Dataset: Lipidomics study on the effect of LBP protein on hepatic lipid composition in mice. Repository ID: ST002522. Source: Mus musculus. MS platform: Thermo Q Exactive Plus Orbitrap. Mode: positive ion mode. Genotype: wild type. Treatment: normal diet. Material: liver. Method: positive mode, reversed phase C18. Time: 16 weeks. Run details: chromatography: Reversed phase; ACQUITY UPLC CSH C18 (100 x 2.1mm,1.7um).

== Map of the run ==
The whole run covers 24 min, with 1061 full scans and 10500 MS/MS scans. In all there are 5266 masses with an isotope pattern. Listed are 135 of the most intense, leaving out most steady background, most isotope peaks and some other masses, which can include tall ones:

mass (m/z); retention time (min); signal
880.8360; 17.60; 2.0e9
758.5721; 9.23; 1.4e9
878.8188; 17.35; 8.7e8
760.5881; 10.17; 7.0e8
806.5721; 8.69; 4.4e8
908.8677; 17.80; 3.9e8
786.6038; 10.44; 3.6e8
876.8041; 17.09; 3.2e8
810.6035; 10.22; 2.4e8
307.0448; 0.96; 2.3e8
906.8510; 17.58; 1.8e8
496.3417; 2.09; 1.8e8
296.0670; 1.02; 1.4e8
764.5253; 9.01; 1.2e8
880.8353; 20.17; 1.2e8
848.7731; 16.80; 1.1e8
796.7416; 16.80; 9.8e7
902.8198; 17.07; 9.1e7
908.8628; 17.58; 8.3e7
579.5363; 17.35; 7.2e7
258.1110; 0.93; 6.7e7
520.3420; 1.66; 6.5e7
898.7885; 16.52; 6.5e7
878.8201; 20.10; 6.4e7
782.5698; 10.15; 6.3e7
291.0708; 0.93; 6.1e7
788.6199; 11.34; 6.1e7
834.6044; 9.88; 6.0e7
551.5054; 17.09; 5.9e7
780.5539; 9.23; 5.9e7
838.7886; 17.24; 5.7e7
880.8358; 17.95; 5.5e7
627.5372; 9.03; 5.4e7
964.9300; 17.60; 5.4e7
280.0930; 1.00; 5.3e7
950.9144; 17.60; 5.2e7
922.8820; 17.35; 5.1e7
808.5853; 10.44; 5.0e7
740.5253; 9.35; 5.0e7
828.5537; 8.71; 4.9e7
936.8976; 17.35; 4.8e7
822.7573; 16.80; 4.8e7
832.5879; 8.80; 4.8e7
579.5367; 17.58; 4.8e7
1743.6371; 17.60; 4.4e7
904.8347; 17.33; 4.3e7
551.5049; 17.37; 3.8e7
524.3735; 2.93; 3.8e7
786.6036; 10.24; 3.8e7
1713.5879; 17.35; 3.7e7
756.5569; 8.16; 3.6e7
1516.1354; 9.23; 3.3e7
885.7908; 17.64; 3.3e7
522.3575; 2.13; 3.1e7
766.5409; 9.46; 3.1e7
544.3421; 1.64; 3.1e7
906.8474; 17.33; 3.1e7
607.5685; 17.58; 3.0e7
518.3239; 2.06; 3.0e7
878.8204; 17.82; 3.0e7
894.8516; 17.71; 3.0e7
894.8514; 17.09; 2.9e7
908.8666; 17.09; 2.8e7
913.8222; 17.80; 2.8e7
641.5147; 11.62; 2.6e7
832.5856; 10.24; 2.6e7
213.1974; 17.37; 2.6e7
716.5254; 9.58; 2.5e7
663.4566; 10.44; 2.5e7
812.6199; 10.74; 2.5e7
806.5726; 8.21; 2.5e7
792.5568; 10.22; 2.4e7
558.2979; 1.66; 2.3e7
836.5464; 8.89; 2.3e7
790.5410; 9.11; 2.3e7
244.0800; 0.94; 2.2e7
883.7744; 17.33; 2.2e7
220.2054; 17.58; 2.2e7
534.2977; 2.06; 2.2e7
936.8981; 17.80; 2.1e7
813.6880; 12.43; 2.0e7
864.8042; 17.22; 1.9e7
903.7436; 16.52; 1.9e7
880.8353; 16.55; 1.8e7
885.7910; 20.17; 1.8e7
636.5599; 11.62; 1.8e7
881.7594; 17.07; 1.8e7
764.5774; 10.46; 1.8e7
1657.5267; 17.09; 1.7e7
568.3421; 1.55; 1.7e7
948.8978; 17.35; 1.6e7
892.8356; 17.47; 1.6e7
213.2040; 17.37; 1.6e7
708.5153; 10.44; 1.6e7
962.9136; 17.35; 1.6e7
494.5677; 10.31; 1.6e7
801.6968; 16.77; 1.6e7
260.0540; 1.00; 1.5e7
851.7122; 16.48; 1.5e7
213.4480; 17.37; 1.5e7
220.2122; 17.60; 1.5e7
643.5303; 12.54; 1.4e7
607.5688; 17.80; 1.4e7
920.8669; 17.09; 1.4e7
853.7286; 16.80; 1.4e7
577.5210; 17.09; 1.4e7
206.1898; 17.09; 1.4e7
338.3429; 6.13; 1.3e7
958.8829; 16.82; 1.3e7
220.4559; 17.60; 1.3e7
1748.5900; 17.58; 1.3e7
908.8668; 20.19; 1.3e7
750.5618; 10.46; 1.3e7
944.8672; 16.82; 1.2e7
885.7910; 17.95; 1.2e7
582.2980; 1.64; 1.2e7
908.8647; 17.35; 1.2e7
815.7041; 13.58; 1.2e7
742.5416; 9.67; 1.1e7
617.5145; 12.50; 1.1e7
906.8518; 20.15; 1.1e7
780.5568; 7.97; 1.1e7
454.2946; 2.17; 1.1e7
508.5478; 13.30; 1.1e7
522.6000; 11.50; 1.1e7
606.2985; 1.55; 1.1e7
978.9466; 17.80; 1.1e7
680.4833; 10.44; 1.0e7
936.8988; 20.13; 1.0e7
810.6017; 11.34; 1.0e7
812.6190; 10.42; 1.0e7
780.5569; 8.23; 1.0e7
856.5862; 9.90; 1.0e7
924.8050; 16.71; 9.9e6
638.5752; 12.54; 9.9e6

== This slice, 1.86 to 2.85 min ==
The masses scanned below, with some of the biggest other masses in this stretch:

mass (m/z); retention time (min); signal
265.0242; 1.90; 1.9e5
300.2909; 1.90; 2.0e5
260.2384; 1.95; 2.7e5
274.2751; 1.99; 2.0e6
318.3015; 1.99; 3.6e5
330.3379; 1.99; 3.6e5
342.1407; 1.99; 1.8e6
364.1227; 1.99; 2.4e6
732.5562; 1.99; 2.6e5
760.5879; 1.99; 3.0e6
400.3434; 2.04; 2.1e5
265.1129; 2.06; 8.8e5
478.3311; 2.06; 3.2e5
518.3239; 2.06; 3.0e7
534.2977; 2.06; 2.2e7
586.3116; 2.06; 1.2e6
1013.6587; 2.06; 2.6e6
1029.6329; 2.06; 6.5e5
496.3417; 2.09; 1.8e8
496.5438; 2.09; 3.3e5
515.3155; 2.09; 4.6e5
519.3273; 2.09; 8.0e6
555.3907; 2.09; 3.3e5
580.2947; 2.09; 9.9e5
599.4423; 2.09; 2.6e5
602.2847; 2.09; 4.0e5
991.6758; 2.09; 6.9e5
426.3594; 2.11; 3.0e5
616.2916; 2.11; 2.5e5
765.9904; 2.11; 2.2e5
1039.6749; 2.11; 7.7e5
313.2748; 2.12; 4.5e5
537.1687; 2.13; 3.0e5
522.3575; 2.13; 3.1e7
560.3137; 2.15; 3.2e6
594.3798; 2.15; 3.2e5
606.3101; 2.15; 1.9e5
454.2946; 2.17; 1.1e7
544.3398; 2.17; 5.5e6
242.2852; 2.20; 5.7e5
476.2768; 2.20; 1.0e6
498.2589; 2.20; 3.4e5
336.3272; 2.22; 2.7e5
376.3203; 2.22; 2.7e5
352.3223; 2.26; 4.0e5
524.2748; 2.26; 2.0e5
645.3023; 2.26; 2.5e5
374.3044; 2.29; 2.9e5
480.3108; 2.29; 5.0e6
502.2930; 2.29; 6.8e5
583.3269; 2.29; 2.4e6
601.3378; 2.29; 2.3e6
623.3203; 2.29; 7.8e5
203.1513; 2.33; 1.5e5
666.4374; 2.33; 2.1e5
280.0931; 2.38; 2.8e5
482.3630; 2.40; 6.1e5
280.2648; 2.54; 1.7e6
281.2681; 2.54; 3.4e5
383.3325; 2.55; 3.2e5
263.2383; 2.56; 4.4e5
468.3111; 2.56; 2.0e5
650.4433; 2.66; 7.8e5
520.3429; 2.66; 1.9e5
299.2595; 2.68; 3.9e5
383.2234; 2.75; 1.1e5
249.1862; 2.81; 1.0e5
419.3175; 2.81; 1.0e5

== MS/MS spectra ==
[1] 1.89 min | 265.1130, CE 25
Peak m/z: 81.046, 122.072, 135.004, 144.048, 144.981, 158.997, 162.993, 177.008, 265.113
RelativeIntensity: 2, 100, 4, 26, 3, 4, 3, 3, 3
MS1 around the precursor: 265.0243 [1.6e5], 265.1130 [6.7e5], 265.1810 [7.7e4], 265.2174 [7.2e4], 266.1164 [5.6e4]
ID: Assigned product ions: 144.048 C6H10NOS+, 122.072 C6H8N3+. The ion is C12H17N4OS+. Estimated probability 1.00. Class: Diazines.

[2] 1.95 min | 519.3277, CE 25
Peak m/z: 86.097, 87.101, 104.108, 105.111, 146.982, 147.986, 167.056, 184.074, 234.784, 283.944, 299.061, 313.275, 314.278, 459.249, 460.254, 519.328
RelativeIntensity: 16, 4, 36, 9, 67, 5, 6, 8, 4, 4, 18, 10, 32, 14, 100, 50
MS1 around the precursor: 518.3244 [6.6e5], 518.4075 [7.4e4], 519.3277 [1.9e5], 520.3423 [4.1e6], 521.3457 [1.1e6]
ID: The ion is C24H50NNaO7P+. The selected precursor is its M+1 isotope peak.

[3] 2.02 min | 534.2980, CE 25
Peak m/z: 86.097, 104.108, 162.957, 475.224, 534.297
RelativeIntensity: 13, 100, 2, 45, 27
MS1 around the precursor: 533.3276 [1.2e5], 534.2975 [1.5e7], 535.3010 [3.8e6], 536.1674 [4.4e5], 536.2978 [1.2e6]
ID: Probably LPC 16:0, C24H50NO7P, as [M+K]+. Estimated probability 0.82.

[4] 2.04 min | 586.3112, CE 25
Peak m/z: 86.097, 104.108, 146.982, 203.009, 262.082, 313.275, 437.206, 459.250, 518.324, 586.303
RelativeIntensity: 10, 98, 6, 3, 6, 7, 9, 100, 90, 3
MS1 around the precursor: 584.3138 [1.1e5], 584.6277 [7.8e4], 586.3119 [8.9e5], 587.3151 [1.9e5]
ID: Small ions: 104.108 C5H14NO+, 86.097 C5H12N+.

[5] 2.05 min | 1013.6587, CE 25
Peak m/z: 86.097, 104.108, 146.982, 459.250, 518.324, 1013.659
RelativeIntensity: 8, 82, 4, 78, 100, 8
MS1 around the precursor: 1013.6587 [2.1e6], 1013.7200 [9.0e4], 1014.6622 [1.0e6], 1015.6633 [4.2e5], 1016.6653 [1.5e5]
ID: Appears at about the same time as scan 3, and together they fit one molecule, C24H50NO7P, as [M+K]+ there and [2M+Na]+ here. So this ion is probably C48H100N2NaO14P2+.

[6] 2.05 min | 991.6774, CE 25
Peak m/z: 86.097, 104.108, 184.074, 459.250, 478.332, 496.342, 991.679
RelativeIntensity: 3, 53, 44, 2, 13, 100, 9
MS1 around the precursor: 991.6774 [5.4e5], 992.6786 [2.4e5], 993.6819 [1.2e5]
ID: Elutes with scan 3, and together they fit one molecule, C24H50NO7P, as [M+K]+ there and [2M+H]+ here. The ion is then C48H101N2O14P2+.

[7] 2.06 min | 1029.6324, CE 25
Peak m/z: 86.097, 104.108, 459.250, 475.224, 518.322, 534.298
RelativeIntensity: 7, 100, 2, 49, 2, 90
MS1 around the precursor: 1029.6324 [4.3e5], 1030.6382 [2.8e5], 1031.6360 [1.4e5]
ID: Appears at about the same time as scan 3, and the two masses fit one molecule, C24H50NO7P, as [M+K]+ there and [2M+K]+ here. That would make the ion C48H100KN2O14P2+.

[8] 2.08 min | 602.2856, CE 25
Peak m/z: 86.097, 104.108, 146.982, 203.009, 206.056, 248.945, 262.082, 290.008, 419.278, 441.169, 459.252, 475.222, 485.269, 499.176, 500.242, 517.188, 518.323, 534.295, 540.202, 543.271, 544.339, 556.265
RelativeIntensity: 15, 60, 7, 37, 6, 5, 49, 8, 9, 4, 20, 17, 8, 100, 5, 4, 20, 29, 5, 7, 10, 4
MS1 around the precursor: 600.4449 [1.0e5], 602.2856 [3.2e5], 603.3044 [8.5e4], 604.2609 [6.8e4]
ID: The ion is C25H51KNNaO9P+. This ion alone may not settle the call. Estimated probability 0.94.

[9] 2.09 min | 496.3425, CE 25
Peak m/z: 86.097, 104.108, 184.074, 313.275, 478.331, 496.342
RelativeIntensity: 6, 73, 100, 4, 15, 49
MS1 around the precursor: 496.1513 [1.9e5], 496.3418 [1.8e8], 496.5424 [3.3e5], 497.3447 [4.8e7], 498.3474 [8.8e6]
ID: Elutes with scan 3, and the two masses fit one molecule, C24H50NO7P, as [M+K]+ there and [M+H]+ here. Level 3: LPC 16:0 | C24H50NO7P | [M+H]+.

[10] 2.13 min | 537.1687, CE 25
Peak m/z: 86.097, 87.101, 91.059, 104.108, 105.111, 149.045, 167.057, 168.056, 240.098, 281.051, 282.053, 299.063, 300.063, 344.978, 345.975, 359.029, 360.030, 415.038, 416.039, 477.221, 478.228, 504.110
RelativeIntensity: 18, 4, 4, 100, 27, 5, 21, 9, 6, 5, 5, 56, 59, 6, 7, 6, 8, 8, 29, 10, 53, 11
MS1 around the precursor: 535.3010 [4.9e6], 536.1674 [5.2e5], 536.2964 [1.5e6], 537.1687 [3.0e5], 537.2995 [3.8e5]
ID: Small ions: 104.108 C5H14NO+, 86.097 C5H12N+. The spectrum may be mixed.

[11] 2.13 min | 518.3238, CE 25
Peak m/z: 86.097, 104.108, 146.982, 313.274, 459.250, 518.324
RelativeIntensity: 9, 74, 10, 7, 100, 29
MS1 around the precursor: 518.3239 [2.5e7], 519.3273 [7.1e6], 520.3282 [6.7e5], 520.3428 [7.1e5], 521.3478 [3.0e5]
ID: Appears at about the same time as scan 3, and the two masses fit one molecule, C24H50NO7P, as [M+K]+ there and [M+Na]+ here. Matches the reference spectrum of LPC 16:0: C24H50NO7P, ion [M+Na]+. Belongs to lysophosphatidylcholine.

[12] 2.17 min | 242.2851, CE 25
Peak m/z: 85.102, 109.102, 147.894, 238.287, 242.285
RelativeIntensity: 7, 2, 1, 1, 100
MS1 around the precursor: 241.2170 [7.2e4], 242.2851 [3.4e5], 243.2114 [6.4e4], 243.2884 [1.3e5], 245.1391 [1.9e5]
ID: The ion is C16H36N+. Estimated probability 1.00. Class: Organonitrogen compounds.

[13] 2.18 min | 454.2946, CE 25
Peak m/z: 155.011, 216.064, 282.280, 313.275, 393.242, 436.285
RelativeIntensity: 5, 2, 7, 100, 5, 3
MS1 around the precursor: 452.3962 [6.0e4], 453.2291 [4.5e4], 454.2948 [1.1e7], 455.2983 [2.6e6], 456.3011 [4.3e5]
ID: Peaks explained: 393.242 C19H38O6P+, 282.280 C18H36NO+, 155.011 C3H8O5P+. lysophosphatidylethanolamine; LPE 16:0; C21H44NO7P; [M+H]+. Branching and the place of the chain on the backbone are not determined.

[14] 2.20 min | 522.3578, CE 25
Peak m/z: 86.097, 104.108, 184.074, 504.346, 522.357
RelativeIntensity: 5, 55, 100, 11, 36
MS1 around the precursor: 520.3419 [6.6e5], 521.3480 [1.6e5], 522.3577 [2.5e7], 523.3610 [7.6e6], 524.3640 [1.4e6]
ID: Assigned product ions: 184.074 C5H15NO4P+, 104.108 C5H14NO+. LPC 18:1, C26H52NO7P, [M+H]+; lysophosphatidylcholine by its class-specific fragments.

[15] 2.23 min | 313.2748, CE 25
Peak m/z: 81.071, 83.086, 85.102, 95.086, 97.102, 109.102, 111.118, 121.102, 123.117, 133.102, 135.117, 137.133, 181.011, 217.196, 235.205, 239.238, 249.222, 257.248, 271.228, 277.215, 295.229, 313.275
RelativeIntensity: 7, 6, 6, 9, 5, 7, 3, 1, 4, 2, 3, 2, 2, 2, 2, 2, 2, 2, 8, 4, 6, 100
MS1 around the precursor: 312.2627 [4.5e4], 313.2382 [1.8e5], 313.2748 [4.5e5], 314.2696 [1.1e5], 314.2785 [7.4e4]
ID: Peaks explained: 109.102 C8H13+, 97.102 C7H13+, 95.086 C7H11+, 85.102 C6H13+, 83.086 C6H11+, 81.071 C6H9+. The ion is C19H37O3+. Possibly formed in the source. Estimated probability 0.99.

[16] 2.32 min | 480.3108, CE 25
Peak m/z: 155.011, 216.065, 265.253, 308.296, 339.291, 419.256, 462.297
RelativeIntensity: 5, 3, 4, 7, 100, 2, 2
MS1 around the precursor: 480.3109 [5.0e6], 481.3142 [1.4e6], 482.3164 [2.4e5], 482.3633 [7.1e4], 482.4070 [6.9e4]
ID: lysophosphatidylethanolamine; LPE 18:1; C23H46NO7P; [M+H]+. The chain is known only by its carbons and double bonds.

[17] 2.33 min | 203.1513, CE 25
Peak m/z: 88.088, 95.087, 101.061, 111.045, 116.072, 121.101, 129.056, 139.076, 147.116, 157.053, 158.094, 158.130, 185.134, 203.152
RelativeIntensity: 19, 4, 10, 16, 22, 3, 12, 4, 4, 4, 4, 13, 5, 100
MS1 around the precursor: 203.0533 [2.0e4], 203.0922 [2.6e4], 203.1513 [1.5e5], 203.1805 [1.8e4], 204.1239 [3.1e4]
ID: The ion is C8H19N4O2+. Estimated probability 0.92. Class: Carboxylic acids and derivatives.
Chance of each structure for C8H18N4O2 [M+H]+:
- Symmetric dimethylarginine, CN=C(NC)NCCCC(N)C(=O)O: 0.26
- N,N-dimethylarginine, [H]N=C(NCCCC(N)C(=O)O)N(C)C: 0.18
- CCNC(N)=NCCCC(N)C(=O)O: 0.08
- none of these: 0.48

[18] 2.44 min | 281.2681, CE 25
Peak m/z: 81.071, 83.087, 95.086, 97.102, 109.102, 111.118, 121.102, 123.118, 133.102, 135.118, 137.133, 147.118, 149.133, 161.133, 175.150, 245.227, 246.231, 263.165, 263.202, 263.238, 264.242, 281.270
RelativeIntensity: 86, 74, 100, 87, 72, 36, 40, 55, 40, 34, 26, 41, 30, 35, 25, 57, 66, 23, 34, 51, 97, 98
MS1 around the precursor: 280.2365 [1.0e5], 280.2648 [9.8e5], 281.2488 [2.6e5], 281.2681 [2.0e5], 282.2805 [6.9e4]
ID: The ion is C18H34NO+. The selected precursor is its M+1 isotope peak. Estimated probability 0.98. The spectrum may be mixed.

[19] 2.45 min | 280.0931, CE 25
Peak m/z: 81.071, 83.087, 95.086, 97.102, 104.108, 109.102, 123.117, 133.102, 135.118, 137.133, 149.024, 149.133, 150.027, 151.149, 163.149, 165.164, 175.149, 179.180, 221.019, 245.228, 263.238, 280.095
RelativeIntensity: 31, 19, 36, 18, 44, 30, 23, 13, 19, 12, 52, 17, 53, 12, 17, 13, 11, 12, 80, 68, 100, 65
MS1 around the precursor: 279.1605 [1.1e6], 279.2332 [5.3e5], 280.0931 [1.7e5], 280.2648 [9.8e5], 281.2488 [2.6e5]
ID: The ion is C8H20NNaO6P+. A better scan would help confirm this. The spectrum may be mixed.

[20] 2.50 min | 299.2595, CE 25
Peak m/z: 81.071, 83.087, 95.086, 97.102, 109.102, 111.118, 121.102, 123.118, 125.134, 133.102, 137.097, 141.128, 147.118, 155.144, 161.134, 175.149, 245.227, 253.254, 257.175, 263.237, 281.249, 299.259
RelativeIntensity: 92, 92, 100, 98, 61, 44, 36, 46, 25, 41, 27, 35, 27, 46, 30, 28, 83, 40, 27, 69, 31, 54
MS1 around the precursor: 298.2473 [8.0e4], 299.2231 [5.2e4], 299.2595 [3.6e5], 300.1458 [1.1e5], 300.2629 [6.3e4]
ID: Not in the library, but it fragments like FA 18:2 offset by +18.0106 = +H2O. That gives C18H35O3+. Reads as water added: a hydrated form, or a less dehydrated ion of the same compound. The formula is firmer than the structure.

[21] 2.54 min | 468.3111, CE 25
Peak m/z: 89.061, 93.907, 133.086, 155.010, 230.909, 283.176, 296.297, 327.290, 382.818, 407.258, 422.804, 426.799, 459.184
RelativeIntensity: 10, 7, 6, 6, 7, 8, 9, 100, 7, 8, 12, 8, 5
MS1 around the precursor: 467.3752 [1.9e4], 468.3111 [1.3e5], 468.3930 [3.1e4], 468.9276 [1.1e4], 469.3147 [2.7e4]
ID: [M+H]+ of LPE 17:0, C22H46NO7P (rule-based lipid annotation).

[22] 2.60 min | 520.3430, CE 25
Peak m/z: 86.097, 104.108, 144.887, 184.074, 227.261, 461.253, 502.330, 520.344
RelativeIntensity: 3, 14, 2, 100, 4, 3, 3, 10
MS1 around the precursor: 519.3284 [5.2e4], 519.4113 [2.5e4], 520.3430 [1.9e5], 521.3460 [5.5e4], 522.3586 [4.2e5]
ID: Fragments are those of a lysophosphatidylcholine. Mass fits LPC 18:2, C26H50NO7P, as [M+H]+.

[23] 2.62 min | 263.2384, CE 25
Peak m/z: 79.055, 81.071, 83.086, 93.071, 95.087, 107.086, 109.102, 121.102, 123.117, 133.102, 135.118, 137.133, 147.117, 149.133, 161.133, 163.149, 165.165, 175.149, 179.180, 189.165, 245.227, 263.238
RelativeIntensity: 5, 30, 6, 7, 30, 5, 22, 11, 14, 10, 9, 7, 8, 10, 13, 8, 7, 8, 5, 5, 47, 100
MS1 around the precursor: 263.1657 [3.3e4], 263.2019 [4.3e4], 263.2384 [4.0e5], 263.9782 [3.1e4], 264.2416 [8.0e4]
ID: Assigned product ions: 245.227 C18H29+, 81.071 C6H9+. The ion is C18H31O+. Estimated probability 1.00. Class: Fatty Acyls.

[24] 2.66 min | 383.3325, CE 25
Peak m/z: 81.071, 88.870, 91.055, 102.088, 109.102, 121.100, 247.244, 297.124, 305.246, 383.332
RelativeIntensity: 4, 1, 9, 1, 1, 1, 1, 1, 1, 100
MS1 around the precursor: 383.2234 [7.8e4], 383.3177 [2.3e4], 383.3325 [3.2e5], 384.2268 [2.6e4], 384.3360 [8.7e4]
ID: Fragment formulas: 247.244 C18H31+, 109.102 C8H13+, 91.055 C7H7+, 81.071 C6H9+. The ion is C27H43O+. Estimated probability 0.97.
Chance of each structure for C27H42O [M+H]+:
- 3,5-cholestadien-7-one, CC(C)CCCC(C)C1CCC2C3C(=O)C=C4C=CCCC4(C)C3CCC12C: 0.36
- none of these: 0.64

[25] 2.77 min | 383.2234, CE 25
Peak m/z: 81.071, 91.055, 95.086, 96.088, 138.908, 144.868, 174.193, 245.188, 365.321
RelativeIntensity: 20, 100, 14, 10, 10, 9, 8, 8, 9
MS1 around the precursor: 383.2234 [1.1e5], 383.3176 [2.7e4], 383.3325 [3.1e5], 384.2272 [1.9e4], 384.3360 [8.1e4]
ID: Tentative composition C24H31O4+. Estimated probability 0.50. The spectrum may be mixed.
Chance of each structure for C24H30O4 [M+H]+:
- dibenzyl decanedioate, O=C(CCCCCCCCC(=O)OCc1ccccc1)OCc1ccccc1: 0.16
- none of these: 0.84

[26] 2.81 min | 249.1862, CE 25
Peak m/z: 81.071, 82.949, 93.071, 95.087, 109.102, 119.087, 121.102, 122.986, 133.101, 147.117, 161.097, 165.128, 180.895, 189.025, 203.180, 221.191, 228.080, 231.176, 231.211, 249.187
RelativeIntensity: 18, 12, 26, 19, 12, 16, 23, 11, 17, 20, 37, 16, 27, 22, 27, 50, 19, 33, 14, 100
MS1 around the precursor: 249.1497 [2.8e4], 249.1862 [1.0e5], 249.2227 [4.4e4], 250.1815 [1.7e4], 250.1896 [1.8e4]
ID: Peaks explained: 221.191 C15H25O+, 161.097 C11H13O+. The ion is C16H25O2+. Estimated probability 1.00.

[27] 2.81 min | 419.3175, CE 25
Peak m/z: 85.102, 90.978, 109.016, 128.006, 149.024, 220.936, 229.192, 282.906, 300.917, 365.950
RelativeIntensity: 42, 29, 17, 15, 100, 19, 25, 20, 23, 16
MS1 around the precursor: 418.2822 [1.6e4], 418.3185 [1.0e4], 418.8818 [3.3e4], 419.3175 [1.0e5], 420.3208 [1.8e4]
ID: Assigned ions: 149.024 C8H5O3+, 85.102 C6H13+. Tentatively Diisononyl phthalate, CC(C)CCCCCCOC(=O)c1ccccc1C(=O)OCCCCCCC(C)C or a related isomer (C26H42O4, [M+H]+). Some main peaks are unassigned, so the spectrum may be mixed.

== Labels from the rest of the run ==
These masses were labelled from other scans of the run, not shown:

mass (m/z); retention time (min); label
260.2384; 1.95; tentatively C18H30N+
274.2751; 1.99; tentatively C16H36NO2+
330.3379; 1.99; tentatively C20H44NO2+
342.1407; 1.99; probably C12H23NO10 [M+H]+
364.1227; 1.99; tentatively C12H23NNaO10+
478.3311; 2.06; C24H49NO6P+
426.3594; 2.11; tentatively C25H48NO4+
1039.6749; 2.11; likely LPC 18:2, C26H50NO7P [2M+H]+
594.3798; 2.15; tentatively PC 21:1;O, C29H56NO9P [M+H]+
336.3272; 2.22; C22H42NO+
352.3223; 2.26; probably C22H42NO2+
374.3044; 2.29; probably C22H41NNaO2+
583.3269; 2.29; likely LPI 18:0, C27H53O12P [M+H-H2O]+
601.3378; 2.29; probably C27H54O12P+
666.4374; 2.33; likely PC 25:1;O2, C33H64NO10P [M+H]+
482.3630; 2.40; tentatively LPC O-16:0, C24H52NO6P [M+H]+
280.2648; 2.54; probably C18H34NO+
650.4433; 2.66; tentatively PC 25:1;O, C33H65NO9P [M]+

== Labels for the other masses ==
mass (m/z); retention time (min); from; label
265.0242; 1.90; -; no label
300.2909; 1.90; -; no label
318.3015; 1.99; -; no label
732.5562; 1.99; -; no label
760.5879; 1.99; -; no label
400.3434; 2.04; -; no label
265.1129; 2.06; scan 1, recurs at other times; C12H17N4OS+ (perhaps background, or a peak's tail)
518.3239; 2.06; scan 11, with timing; probably [M+Na]+ of the molecule that gives 496.3417 (LPC 16:0)
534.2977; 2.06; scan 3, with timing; probably [M+K]+ of the molecule that gives 496.3417 (LPC 16:0)
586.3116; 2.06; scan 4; no label
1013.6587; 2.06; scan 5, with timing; probably [2M+Na]+ of the molecule that gives 496.3417 (LPC 16:0)
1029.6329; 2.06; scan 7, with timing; probably [2M+K]+ of the molecule that gives 496.3417 (LPC 16:0)
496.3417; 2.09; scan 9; LPC 16:0, C24H50NO7P [M+H]+
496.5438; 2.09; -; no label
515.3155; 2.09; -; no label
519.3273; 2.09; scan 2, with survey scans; probably an isotope peak of 518.3239
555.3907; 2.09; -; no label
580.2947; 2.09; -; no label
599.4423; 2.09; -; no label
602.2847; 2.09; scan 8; probably C25H51KNNaO9P+
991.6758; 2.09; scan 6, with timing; probably [2M+H]+ of the molecule that gives 496.3417 (LPC 16:0)
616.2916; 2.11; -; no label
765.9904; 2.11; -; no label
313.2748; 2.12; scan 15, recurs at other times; C19H37O3+ (perhaps background, or a peak's tail)
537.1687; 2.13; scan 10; no label
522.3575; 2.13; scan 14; LPC 18:1, C26H52NO7P [M+H]+
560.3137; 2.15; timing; probably [M+K]+ of the molecule that gives 522.3575 (LPC 18:1)
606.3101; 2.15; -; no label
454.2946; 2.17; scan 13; LPE 16:0, C21H44NO7P [M+H]+
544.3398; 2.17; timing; probably [M+Na]+ of the molecule that gives 522.3575 (LPC 18:1)
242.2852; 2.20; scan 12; C16H36N+
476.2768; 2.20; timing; probably [M+Na]+ of the molecule that gives 454.2946 (LPE 16:0)
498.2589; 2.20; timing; probably [M+2Na-H]+ of the molecule that gives 454.2946 (LPE 16:0)
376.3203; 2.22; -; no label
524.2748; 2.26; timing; probably [M+2Na-H]+ of the molecule that gives 480.3108 (LPE 18:1)
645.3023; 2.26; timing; probably [M+2Na-H]+ of the molecule that gives 583.3269 (likely LPI 18:0)
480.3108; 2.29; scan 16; LPE 18:1, C23H46NO7P [M+H]+
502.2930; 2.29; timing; probably [M+Na]+ of the molecule that gives 480.3108 (LPE 18:1)
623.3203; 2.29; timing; probably [M+Na]+ of the molecule that gives 601.3378 (C27H53O12P)
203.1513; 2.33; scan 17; C8H19N4O2+
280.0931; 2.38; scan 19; probably C8H20NNaO6P+ (the spectrum may be mixed)
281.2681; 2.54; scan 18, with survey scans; probably an isotope peak of 280.2648
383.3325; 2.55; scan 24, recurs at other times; C27H43O+ (perhaps background, or a peak's tail)
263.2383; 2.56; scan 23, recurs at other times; C18H31O+ (perhaps background, or a peak's tail)
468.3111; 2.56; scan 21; LPE 17:0, C22H46NO7P [M+H]+
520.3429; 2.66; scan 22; LPC 18:2, C26H50NO7P [M+H]+
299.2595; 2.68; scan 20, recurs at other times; C18H35O3+ (perhaps background, or a peak's tail)
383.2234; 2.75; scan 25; tentatively C24H31O4+ (the spectrum may be mixed)
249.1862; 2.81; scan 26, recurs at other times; C16H25O2+ (perhaps background, or a peak's tail)
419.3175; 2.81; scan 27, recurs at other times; tentatively Diisononyl phthalate or an isomer, C26H42O4 [M+H]+ (the spectrum may be mixed), usually a lab contaminant (perhaps background, or a peak's tail)

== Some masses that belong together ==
- At 2.09 min, 6 masses probably come from one molecule, LPC 16:0 (C24H50NO7P): 496.3417 [M+H]+, 518.3239 [M+Na]+, 534.2977 [M+K]+, 991.6758 [2M+H]+, 1013.6587 [2M+Na]+ and 1029.6329 [2M+K]+.
- At 2.13 min, 3 masses probably come from one molecule, LPC 18:1 (C26H52NO7P): 522.3575 [M+H]+, 544.3398 [M+Na]+ and 560.3137 [M+K]+.
- At 2.17 min, 3 masses probably come from one molecule, LPE 16:0 (C21H44NO7P): 454.2946 [M+H]+, 476.2768 [M+Na]+ and 498.2589 [M+2Na-H]+.
- At 2.29 min, 3 masses probably come from one molecule, LPE 18:1 (C23H46NO7P): 480.3108 [M+H]+, 502.2930 [M+Na]+ and 524.2748 [M+2Na-H]+.
- At 2.29 min, 2 masses probably come from one molecule, likely LPI 18:0 (C27H53O12P): 583.3269 [M+H-H2O]+ and 645.3023 [M+2Na-H]+.
- At 2.29 min, 2 masses probably come from one molecule, C27H53O12P: 601.3378 [M+H]+ and 623.3203 [M+Na]+.